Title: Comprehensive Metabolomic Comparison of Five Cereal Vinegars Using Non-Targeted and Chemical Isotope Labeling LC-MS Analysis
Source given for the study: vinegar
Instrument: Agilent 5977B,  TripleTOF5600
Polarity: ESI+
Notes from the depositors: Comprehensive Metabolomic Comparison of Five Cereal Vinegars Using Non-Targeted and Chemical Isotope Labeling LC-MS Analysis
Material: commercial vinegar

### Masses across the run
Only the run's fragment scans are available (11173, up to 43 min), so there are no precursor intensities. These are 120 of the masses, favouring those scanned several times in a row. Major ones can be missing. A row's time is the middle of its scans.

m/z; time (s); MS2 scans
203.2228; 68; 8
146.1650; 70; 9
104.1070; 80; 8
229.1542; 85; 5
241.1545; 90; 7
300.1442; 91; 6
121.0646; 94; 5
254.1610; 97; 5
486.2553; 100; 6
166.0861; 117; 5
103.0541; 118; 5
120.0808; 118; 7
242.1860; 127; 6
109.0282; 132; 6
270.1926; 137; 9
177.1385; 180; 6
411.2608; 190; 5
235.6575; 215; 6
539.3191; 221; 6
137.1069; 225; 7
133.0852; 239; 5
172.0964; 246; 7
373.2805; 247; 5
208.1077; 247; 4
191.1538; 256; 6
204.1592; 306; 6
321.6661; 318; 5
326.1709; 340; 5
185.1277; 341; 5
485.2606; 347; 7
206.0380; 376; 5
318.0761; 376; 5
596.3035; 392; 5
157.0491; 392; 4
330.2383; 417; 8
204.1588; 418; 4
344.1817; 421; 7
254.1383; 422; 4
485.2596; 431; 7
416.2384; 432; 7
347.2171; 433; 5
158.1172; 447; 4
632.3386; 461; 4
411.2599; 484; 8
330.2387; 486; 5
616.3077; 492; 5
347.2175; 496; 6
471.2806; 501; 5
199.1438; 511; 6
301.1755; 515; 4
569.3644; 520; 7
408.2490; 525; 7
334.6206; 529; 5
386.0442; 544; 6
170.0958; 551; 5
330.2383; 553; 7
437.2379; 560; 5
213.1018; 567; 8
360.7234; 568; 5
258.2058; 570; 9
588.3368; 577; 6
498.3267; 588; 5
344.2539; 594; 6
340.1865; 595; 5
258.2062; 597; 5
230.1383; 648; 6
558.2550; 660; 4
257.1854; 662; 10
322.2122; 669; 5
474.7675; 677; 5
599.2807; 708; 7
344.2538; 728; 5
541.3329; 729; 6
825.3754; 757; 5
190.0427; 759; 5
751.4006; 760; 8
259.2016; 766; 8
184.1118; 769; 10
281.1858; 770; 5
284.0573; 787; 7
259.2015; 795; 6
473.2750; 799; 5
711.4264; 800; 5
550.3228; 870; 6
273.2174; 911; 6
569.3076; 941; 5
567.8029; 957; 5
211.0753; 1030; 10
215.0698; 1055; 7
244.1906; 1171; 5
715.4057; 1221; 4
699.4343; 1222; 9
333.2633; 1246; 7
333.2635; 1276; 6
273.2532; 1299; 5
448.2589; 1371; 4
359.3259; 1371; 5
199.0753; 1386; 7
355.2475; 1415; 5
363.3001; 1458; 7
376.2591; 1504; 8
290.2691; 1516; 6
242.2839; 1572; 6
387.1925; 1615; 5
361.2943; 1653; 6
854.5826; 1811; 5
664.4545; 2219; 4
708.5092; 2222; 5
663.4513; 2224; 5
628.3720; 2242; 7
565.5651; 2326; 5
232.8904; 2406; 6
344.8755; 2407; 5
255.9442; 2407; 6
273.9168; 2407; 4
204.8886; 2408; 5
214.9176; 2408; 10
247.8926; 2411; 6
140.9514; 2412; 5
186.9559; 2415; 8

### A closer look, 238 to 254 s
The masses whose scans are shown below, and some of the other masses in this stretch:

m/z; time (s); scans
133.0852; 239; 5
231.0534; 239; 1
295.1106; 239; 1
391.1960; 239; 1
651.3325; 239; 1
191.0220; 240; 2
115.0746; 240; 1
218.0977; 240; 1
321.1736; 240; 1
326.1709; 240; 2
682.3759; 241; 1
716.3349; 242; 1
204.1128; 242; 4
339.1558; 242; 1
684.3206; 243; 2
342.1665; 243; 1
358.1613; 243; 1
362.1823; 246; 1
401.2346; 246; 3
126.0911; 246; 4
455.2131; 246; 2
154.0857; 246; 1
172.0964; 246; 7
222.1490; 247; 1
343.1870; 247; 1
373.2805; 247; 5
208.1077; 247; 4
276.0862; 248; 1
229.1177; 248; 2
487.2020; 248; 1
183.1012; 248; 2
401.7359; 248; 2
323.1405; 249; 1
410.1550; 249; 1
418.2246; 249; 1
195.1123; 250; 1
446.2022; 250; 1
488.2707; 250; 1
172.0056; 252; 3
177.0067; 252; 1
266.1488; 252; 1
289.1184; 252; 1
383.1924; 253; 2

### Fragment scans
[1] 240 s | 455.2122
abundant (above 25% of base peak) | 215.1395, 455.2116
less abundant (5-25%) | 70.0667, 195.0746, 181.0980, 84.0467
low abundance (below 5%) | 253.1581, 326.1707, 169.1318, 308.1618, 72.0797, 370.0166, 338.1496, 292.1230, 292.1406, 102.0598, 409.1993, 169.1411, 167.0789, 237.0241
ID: Ion C20H31N4O8+, likely [M+H]+ of C20H30N4O8; structure open. Estimated probability 0.92.
Structure candidates for C20H30N4O8 [M+H]+, most likely first:
- CC(C)C(NC(=O)C1CCCN1C(=O)C(CCC(=O)O)NC(=O)C1CCC(=O)N1)C(=O)O (in silico), p=0.20
- other, p=0.80
Assigned peaks:
- 455.2116 = C20H31N4O8+ (precursor)
- 253.1581 = C18H21O+
- 215.1395 = C10H19N2O3+
- 181.0980 = C9H13N2O2+

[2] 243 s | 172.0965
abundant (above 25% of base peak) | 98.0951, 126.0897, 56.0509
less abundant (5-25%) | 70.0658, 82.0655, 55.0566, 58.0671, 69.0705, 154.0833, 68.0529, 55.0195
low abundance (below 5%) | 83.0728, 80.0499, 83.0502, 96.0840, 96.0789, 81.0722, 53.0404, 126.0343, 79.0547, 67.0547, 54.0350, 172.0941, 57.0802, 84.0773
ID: The ion is C8H14NO3+. This scan alone may not settle the call.

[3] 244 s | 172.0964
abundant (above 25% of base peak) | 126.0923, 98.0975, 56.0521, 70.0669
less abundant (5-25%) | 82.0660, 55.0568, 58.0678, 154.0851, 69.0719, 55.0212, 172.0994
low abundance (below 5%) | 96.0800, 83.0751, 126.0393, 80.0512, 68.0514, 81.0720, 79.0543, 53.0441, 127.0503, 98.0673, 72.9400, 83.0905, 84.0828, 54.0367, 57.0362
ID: Ion C8H14NO3+, likely [M+H]+ of C8H13NO3; structure open. Estimated probability 0.85.
Assigned peaks:
- 126.0923 = C7H12NO+ (loss of CH2O2)
- 98.0975 = C6H12N+ (loss of C2H2O3)
- 96.0800 = C6H10N+ (loss of C2H4O3)
- 82.0660 = C5H8N+ (loss of C3H6O3)

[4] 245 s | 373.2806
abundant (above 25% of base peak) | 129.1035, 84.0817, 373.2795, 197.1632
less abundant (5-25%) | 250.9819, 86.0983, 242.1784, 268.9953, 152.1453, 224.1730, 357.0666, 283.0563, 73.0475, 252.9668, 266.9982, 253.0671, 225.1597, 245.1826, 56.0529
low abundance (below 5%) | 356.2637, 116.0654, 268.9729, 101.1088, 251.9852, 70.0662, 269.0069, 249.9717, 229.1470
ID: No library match. No formula scored well. Small ions: 129.1035 C6H13N2O+, 84.0817 C5H10N+.

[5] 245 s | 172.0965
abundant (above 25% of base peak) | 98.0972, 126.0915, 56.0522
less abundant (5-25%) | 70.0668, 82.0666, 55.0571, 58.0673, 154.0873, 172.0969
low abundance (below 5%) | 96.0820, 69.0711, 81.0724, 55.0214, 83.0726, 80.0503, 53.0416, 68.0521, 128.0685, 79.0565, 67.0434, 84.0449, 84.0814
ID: Ion C8H14NO3+, likely [M+H]+ of C8H13NO3; structure open. Estimated probability 0.86.
Assigned peaks:
- 172.0969 = C8H14NO3+ (precursor)
- 154.0873 = C8H12NO2+ (loss of H2O)
- 126.0915 = C7H12NO+ (loss of CH2O2)
- 98.0972 = C6H12N+ (loss of C2H2O3)
- 96.0820 = C6H10N+ (loss of C2H4O3)
- 69.0711 = C5H9+

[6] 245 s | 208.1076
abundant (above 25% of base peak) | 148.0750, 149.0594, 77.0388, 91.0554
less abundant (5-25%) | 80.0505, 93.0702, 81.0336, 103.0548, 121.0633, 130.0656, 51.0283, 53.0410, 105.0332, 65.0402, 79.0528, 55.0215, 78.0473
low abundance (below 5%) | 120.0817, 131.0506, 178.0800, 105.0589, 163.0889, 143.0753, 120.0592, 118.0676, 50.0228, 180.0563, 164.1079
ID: Ion C10H14N3O2+, likely [M+H]+ of C10H13N3O2; structure open. Estimated probability 0.77.
Assigned peaks:
- 149.0594 = C9H9O2+ (loss of CH5N3)
- 148.0750 = C9H10NO+ (loss of CH4N2O)
- 130.0656 = C9H8N+ (loss of CH6N2O2)
- 121.0633 = C6H7N3+•
- 120.0817 = C8H10N+ (loss of C2H4N2O2)
- 105.0332 = C7H5O+
- 103.0548 = C8H7+
- 93.0702 = C7H9+
- 91.0554 = C7H7+
- 81.0336 = C5H5O+
- 80.0505 = C5H6N+
- 77.0388 = C6H5+

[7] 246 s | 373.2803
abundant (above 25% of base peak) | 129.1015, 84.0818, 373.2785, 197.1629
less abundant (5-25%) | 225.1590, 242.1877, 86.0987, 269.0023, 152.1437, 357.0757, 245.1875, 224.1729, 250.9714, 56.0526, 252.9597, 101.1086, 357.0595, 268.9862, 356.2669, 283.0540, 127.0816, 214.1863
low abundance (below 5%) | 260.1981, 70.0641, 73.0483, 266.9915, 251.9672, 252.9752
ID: Ion C18H37N4O4+, likely [M+H]+ of C18H36N4O4; structure open. This scan alone may not settle the call. Estimated probability 0.93.
Assigned peaks:
- 373.2785 = C18H37N4O4+ (precursor)
- 260.1981 = C12H26N3O3+
- 245.1875 = C12H25N2O3+
- 242.1877 = C12H24N3O2+
- 225.1590 = C12H21N2O2+
- 152.1437 = C10H18N+
- 129.1015 = C6H13N2O+
- 101.1086 = C5H13N2+
- 84.0818 = C5H10N+
- 70.0641 = C4H8N+

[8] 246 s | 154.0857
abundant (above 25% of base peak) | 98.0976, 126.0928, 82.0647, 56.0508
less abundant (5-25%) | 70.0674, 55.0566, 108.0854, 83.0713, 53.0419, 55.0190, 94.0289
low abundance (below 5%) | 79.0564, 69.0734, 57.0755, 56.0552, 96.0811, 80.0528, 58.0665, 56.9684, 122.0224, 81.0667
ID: Elutes with scan 3, and the two masses fit one molecule, C8H13NO3, as [M+H]+ there and [M+H-H2O]+ here. So this ion is probably C8H12NO2+.

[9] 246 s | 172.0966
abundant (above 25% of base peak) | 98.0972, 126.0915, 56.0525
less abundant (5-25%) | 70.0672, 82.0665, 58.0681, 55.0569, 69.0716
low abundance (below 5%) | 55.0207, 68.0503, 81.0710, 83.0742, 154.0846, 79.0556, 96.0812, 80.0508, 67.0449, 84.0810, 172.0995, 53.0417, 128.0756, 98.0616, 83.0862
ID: Ion C8H14NO3+, likely [M+H]+ of C8H13NO3; structure open. Estimated probability 0.92.
Assigned peaks:
- 126.0915 = C7H12NO+ (loss of CH2O2)
- 98.0972 = C6H12N+ (loss of C2H2O3)

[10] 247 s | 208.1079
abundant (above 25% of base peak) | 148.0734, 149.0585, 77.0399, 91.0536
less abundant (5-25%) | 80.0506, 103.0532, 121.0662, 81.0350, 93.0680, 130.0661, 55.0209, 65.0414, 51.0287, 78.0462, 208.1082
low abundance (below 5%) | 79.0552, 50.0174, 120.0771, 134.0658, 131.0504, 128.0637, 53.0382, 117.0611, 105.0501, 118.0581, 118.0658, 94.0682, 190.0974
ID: Ion C10H14N3O2+, likely [M+H]+ of C10H13N3O2; structure open. Estimated probability 0.77.
Assigned peaks:
- 208.1082 = C10H14N3O2+ (precursor)
- 149.0585 = C7H7N3O+•
- 130.0661 = C9H8N+ (loss of CH6N2O2)
- 103.0532 = C8H7+
- 91.0536 = C7H7+
- 80.0506 = C5H6N+
- 79.0552 = C6H7+
- 77.0399 = C6H5+

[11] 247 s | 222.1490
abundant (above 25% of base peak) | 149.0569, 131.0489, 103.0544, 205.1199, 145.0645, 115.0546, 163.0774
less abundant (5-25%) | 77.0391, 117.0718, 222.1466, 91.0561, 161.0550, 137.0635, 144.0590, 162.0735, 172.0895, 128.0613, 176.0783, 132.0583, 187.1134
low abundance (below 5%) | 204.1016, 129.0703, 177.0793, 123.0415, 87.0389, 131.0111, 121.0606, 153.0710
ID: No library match. No formula scored well. Small ions: 103.0544 C8H7+, 77.0391 C6H5+.

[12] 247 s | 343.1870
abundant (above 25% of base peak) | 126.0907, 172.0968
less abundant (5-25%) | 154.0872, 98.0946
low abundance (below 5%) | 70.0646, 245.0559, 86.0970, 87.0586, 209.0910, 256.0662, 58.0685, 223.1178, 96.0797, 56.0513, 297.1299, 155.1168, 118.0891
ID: Appears at about the same time as scan 3, and together they fit one molecule, C8H13NO3, as [M+H]+ there and [2M+H]+ here. That would make the ion C16H27N2O6+.
Assigned peaks:
- 172.0968 = C8H14NO3+
- 154.0872 = C8H12NO2+
- 126.0907 = C7H12NO+

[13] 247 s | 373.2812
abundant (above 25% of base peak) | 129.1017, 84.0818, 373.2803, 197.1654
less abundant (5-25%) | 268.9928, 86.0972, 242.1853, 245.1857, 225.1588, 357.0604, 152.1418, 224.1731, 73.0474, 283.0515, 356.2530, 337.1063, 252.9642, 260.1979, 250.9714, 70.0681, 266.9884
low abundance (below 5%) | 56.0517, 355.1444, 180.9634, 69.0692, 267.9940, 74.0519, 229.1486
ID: Ion C18H37N4O4+, likely [M+H]+ of C18H36N4O4; structure open. Estimated probability 0.97.
Assigned peaks:
- 373.2803 = C18H37N4O4+ (precursor)
- 356.2530 = C18H34N3O4+ (loss of NH3)
- 260.1979 = C12H26N3O3+
- 245.1857 = C12H25N2O3+
- 242.1853 = C12H24N3O2+
- 225.1588 = C12H21N2O2+
- 197.1654 = C11H21N2O+
- 129.1017 = C6H13N2O+
- 86.0972 = C5H12N+
- 84.0818 = C5H10N+

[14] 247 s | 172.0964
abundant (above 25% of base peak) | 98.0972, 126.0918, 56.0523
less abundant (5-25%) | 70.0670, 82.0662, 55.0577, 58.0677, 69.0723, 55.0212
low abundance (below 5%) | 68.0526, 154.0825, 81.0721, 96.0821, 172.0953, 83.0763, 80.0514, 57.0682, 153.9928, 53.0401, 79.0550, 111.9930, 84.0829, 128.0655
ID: Ion C8H14NO3+, likely [M+H]+ of C8H13NO3; structure open. Estimated probability 0.89.
Assigned peaks:
- 172.0953 = C8H14NO3+ (precursor)
- 126.0918 = C7H12NO+ (loss of CH2O2)
- 98.0972 = C6H12N+ (loss of C2H2O3)
- 82.0662 = C5H8N+ (loss of C3H6O3)

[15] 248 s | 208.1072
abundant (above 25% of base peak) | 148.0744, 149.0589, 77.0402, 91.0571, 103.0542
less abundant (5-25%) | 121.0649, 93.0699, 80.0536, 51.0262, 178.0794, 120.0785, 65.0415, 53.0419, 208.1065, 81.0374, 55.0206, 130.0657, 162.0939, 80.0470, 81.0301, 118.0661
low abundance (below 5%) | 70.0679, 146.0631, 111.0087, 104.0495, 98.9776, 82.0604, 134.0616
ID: Tentative composition C10H14N3O2+. The call may need more than this one scan.

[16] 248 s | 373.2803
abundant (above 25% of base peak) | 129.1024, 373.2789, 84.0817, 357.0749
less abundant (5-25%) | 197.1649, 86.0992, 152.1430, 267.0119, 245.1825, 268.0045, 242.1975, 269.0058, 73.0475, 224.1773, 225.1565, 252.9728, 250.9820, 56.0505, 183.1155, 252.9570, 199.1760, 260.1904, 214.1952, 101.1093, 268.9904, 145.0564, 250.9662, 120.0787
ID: Ion C18H37N4O4+, likely [M+H]+ of C18H36N4O4; structure open. Estimated probability 0.95.
Assigned peaks:
- 373.2789 = C18H37N4O4+ (precursor)
- 225.1565 = C7H21N4O4+
- 197.1649 = C11H21N2O+
- 152.1430 = C10H18N+
- 129.1024 = C6H13N2O+
- 84.0817 = C5H10N+
- 56.0505 = C3H6N+

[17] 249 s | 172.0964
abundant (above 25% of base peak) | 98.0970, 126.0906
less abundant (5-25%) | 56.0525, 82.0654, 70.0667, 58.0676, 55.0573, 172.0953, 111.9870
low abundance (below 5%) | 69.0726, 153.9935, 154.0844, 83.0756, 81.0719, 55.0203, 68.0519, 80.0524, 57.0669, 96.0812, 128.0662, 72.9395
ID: Ion C8H14NO3+, likely [M+H]+ of C8H13NO3; structure open. Estimated probability 0.77.
Assigned peaks:
- 172.0953 = C8H14NO3+ (precursor)
- 126.0906 = C7H12NO+ (loss of CH2O2)
- 98.0970 = C6H12N+ (loss of C2H2O3)
- 82.0654 = C5H8N+ (loss of C3H6O3)

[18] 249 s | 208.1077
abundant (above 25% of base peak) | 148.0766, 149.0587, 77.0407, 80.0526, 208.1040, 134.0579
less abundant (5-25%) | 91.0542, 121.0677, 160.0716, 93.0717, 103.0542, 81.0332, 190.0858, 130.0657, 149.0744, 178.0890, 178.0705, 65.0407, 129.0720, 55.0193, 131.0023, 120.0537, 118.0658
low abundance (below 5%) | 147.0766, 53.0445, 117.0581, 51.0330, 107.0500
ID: Tentative composition C10H14N3O2+. The call may need more than this one scan. Estimated probability 0.84.
Assigned peaks:
- 148.0766 = C9H10NO+ (loss of CH4N2O)
- 130.0657 = C9H8N+ (loss of CH6N2O2)
- 118.0658 = C8H8N+ (loss of C2H6N2O2)
- 103.0542 = C8H7+
- 91.0542 = C7H7+
- 81.0332 = C5H5O+

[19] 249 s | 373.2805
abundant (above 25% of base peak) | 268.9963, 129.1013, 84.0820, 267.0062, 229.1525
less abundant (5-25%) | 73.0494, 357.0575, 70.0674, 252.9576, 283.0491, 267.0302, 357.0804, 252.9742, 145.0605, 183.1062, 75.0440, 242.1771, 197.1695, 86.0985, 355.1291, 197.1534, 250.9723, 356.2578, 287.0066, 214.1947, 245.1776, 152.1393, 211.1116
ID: The ion is C18H37N4O4+. This scan alone may not settle the call.

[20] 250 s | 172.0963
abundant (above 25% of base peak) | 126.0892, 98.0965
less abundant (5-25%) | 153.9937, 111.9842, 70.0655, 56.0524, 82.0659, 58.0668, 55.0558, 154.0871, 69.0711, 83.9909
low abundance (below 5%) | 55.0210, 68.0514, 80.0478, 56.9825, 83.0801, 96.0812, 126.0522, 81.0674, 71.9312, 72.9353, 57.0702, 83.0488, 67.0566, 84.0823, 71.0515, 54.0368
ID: Ion C8H14NO3+, likely [M+H]+ of C8H13NO3; structure open.

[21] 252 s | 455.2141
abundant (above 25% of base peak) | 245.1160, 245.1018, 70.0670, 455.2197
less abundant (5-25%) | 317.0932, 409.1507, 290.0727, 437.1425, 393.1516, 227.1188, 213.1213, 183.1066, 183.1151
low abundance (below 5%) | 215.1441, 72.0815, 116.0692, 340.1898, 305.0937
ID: Ion C20H31N4O8+, likely [M+H]+ of C20H30N4O8; structure open. Estimated probability 0.89.
Structure candidates for C20H30N4O8 [M+H]+, most likely first:
- CC(C)C(NC(=O)C1CCC(=O)N1)C(=O)N1CCCC1C(=O)NC(CCC(=O)O)C(=O)O (in silico), p=0.10
- other, p=0.90
Assigned peaks:
- 409.1507 = C18H23N3O8+•
- 227.1188 = C14H15N2O+

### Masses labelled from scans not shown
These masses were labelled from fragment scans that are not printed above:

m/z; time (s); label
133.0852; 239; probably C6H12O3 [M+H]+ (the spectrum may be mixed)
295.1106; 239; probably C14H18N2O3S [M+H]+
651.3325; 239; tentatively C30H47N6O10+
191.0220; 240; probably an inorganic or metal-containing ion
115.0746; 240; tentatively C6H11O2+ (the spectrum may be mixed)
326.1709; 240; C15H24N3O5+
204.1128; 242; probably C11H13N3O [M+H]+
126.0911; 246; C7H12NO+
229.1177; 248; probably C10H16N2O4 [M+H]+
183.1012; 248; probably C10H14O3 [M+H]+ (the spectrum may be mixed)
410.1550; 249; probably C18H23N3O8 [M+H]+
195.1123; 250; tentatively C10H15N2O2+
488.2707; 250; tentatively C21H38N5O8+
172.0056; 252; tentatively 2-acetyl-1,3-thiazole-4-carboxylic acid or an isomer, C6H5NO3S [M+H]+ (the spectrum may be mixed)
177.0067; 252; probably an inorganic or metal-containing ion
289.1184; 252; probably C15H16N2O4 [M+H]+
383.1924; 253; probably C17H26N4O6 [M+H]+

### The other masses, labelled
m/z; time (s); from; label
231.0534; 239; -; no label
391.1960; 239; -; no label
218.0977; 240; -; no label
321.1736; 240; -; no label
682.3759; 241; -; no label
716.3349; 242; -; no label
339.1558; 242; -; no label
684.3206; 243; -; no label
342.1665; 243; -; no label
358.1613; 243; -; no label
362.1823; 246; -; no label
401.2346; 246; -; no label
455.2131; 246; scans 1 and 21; probably C20H30N4O8 [M+H]+
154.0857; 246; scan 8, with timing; probably [M+H-H2O]+ of the molecule that gives 172.0964 (C8H13NO3)
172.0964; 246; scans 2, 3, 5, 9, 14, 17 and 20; probably C8H13NO3 [M+H]+
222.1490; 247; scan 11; no label
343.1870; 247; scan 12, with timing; probably [2M+H]+ of the molecule that gives 172.0964 (C8H13NO3)
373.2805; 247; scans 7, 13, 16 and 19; probably C18H36N4O4 [M+H]+
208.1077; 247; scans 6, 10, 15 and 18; probably C10H13N3O2 [M+H]+
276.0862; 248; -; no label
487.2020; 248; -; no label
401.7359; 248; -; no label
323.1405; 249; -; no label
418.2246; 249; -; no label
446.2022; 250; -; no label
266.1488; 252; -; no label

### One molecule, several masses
- At 246 s, 3 masses probably come from one molecule, C8H13NO3: 172.0964 [M+H]+, 154.0857 [M+H-H2O]+ and 343.1870 [2M+H]+.